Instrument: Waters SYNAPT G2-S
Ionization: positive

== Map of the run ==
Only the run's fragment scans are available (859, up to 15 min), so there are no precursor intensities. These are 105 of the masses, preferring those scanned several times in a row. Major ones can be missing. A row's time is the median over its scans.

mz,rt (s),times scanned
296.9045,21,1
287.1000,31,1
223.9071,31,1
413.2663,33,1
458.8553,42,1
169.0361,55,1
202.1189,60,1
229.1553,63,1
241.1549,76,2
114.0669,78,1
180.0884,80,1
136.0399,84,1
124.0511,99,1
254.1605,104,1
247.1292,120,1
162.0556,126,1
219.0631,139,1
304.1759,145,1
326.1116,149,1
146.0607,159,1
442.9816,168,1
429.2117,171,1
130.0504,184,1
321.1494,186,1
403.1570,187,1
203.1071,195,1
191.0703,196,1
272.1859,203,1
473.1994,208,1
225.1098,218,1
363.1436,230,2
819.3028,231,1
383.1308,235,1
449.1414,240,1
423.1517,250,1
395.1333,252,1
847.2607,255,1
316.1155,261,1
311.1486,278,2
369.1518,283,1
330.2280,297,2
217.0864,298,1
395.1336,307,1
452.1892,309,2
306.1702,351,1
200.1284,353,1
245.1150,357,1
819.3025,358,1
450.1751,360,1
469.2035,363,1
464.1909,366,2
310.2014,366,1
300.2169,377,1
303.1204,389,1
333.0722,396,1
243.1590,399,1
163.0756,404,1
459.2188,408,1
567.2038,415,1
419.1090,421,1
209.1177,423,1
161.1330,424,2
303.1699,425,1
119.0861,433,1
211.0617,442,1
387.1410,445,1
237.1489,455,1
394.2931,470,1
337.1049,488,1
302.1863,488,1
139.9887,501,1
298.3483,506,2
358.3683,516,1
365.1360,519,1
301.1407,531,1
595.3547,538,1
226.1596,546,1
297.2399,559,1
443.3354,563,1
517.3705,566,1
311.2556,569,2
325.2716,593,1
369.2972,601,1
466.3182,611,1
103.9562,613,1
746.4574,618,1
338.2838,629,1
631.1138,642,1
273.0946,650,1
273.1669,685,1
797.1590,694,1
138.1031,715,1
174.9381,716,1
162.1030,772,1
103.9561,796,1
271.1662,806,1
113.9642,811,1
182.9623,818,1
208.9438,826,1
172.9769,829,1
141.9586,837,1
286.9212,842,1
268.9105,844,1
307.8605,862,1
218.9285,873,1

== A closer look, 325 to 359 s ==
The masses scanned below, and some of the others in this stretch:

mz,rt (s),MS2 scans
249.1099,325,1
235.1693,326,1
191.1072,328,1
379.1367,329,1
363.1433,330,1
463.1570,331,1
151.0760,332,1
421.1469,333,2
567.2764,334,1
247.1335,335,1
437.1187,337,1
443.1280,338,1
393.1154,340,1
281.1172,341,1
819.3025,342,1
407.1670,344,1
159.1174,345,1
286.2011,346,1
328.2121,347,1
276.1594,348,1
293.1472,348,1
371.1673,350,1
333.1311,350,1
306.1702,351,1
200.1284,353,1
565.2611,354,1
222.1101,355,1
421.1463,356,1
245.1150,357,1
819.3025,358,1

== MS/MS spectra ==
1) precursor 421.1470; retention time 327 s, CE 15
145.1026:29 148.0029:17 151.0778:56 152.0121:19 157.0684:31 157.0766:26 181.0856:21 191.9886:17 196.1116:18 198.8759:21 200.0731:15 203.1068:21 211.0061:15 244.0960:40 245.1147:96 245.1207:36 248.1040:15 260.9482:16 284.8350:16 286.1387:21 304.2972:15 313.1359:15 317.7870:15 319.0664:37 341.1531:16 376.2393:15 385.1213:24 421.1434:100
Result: Ion formula C19H26NaO9+; adduct and structure open. This scan alone may not settle the call.

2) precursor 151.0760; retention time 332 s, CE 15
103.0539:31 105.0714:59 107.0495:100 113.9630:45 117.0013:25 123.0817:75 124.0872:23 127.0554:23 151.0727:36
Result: Ion C9H11O2+, likely [M+H]+ of C9H10O2; structure open. This scan alone may not settle the call.

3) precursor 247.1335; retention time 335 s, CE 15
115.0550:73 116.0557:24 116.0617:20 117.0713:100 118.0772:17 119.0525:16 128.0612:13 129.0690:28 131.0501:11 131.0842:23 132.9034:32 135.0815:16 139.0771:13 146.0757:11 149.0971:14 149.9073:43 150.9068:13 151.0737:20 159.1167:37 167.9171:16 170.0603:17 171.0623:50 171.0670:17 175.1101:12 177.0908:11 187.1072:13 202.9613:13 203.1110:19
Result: Best ion formula, uncertain: C15H19O3+.

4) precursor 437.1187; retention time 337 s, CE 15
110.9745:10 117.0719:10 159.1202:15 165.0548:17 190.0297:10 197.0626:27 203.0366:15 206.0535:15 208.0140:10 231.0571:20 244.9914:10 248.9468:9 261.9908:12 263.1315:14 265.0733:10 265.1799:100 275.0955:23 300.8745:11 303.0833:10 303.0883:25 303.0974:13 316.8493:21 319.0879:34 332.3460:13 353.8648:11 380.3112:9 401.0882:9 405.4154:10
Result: Formula candidates: C20H25N2O5S2+, score 0.08.

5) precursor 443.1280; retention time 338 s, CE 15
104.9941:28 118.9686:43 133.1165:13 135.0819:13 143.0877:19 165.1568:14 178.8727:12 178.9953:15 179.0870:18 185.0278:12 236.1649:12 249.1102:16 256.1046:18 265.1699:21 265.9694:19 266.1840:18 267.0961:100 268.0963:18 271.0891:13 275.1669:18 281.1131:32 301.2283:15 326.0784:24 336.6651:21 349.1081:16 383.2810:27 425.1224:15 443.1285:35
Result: Precursor loses C6H8O6 to 267.0961.

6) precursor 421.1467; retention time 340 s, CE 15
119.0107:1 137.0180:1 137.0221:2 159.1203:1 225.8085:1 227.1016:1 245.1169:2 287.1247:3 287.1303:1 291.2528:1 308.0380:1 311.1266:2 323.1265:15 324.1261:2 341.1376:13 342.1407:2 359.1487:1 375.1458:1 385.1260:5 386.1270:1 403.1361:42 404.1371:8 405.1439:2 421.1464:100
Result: Ion C19H26NaO9+, likely [M+Na]+ of C19H26O9; structure open. This scan alone may not settle the call.

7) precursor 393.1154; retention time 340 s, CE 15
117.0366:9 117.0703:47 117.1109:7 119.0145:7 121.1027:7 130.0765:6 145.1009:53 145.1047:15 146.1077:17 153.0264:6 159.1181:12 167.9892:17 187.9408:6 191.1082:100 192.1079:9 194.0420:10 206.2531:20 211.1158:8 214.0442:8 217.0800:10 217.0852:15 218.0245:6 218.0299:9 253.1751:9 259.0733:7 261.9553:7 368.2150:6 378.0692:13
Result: Precursor loses C6H8O6 to 217.0852. By mass alone: 159.1181 C12H15+, 121.1027 C9H13+, 117.0703 C9H9+.

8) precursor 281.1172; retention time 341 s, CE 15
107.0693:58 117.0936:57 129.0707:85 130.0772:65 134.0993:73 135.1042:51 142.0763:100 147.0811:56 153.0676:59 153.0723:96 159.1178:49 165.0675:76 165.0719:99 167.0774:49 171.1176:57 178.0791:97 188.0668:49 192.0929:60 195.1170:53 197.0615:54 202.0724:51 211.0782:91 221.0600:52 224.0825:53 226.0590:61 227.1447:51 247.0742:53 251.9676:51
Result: Fragments: 147.0811 C10H11O+, 129.0707 C10H9+. Best ion formula, uncertain: C18H17O3+. Much of the strong signal is not assigned to this ion.

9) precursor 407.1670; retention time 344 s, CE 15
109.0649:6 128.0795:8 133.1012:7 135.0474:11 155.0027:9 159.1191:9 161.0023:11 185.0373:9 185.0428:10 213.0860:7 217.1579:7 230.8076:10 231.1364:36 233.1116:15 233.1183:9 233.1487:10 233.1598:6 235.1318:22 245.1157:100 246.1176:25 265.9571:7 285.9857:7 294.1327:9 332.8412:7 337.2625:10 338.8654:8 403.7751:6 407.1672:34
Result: Best ion formula, uncertain: C19H28NaO8+.

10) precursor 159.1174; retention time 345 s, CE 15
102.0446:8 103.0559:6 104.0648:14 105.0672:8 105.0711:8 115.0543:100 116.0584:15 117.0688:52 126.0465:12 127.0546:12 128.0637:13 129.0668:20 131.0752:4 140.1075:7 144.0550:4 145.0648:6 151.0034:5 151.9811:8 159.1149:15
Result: Ion formula C12H15+; adduct and structure open. This scan alone may not settle the call.

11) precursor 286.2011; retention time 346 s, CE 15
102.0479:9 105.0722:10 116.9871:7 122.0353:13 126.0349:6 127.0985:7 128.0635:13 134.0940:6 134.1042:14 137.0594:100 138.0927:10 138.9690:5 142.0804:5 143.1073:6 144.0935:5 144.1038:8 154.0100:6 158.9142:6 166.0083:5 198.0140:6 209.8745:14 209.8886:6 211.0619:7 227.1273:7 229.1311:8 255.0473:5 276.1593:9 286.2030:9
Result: Best ion formula, uncertain: C15H28NO4+. This scan alone may not settle the call.

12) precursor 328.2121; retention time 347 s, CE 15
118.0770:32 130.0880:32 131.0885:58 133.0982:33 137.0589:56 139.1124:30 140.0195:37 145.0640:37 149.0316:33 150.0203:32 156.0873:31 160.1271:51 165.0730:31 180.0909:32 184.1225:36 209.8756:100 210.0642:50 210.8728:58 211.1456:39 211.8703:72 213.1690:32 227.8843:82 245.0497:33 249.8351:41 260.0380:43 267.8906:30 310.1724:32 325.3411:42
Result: Best ion formula, uncertain: C17H30NO5+. Another ion of the same compound would help confirm this. Much of the strong signal is not assigned to this ion.

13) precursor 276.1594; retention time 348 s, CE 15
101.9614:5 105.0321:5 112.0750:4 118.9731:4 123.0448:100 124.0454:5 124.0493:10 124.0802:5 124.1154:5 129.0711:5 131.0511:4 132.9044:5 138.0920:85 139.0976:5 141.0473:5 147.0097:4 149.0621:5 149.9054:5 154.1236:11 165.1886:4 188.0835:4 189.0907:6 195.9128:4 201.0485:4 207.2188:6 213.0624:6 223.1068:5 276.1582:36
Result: Ion C16H22NO3+, likely [M+H]+ of C16H21NO3; structure open. This scan alone may not settle the call.

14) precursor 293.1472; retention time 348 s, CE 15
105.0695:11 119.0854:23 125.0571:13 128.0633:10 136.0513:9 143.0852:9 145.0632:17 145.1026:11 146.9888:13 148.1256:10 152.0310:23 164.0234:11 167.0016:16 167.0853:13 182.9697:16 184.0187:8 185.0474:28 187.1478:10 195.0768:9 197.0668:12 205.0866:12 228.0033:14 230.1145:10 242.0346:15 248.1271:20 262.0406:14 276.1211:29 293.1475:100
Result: Ion formula C13H22N2NaO4+; adduct and structure open. This scan alone may not settle the call.

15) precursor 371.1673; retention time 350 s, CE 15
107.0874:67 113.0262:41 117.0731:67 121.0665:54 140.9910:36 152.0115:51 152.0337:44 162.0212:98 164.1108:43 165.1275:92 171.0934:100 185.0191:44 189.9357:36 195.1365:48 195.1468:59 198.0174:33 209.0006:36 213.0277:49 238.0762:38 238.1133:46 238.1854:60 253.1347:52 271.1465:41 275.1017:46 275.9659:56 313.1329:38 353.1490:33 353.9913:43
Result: Ion formula C16H28NaO8+; adduct and structure open. This scan alone may not settle the call. Much of the strong signal is not assigned to this ion.

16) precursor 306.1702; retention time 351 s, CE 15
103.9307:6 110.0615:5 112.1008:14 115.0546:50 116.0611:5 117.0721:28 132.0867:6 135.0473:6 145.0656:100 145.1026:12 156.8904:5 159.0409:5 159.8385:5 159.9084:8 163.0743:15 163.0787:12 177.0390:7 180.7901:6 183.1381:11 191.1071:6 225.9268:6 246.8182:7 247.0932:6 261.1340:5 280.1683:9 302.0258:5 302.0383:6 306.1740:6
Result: Peaks explained: 163.0743 C10H11O2+, 145.0656 C10H9O+, 115.0546 C9H7+. Best ion formula, uncertain: C17H24NO4+.

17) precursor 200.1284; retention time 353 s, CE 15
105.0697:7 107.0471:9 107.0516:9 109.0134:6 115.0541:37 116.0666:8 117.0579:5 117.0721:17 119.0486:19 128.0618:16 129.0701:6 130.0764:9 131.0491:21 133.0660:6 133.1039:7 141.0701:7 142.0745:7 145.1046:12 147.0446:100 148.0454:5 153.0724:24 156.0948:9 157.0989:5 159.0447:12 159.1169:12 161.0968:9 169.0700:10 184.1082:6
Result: Fragment formulas: 133.0660 C9H9O+, 129.0701 C10H9+, 119.0486 C8H7O+, 115.0541 C9H7+, 105.0697 C8H9+. Best ion formula, uncertain: C10H18NO3+. Much of the strong signal is not assigned to this ion.

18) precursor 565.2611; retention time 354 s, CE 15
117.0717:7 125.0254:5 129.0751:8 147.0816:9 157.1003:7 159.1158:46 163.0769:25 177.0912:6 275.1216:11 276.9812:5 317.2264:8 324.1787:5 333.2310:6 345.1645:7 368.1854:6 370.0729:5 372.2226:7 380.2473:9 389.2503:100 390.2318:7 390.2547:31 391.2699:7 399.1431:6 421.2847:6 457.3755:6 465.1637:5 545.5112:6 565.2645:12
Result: Ion formula C27H42NaO11+; adduct and structure open. This scan alone may not settle the call.

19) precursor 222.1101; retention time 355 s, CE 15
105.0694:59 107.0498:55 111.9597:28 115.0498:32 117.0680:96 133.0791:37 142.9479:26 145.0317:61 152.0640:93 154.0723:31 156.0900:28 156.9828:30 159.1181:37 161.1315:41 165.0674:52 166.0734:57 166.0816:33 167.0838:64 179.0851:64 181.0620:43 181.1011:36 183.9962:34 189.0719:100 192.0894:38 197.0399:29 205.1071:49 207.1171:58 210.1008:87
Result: Best ion formula, uncertain: C10H17NNaO3+. Another ion of the same compound would help confirm this. Much of the strong signal is not assigned to this ion.

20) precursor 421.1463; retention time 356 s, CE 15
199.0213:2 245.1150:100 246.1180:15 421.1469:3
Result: Ion C19H26NaO9+, likely [M+Na]+ of C19H26O9; structure open.

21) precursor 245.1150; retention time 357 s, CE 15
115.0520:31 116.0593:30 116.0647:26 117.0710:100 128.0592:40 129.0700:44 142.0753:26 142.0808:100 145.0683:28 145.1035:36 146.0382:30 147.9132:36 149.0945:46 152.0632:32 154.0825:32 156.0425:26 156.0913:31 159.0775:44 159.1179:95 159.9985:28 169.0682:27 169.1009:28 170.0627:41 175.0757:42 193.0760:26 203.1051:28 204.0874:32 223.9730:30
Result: Precursor loses C2H2O to 203.1051. By mass alone: 159.1179 C12H15+, 117.0710 C9H9+.

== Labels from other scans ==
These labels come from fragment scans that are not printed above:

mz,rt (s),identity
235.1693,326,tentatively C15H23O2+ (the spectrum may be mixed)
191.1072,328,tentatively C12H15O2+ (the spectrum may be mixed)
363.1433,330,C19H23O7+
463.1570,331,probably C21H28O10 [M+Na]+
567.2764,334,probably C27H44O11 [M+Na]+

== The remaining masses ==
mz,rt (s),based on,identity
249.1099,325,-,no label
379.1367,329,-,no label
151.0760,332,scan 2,probably C9H10O2 [M+H]+
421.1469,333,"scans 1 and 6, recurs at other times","probably C19H26O9 [M+Na]+ (perhaps background, or a peak's tail)"
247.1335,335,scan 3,tentatively C15H19O3+
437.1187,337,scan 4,no label
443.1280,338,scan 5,no label
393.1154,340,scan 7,no label
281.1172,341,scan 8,tentatively C18H17O3+ (the spectrum may be mixed)
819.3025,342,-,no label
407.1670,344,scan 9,tentatively C19H28NaO8+
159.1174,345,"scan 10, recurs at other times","probably C12H15+ (perhaps background, or a peak's tail)"
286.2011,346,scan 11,tentatively C15H28NO4+
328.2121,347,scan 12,tentatively C17H30NO5+ (the spectrum may be mixed)
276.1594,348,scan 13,probably C16H21NO3 [M+H]+
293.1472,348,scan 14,probably C13H22N2NaO4+
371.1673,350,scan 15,probably C16H28NaO8+ (the spectrum may be mixed)
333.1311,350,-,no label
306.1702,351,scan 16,tentatively C17H24NO4+
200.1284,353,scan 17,tentatively C10H18NO3+ (the spectrum may be mixed)
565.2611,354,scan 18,probably C27H42NaO11+
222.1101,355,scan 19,tentatively C10H17NNaO3+ (the spectrum may be mixed)
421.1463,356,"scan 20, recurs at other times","probably C19H26O9 [M+Na]+ (perhaps background, or a peak's tail)"
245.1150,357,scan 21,no label
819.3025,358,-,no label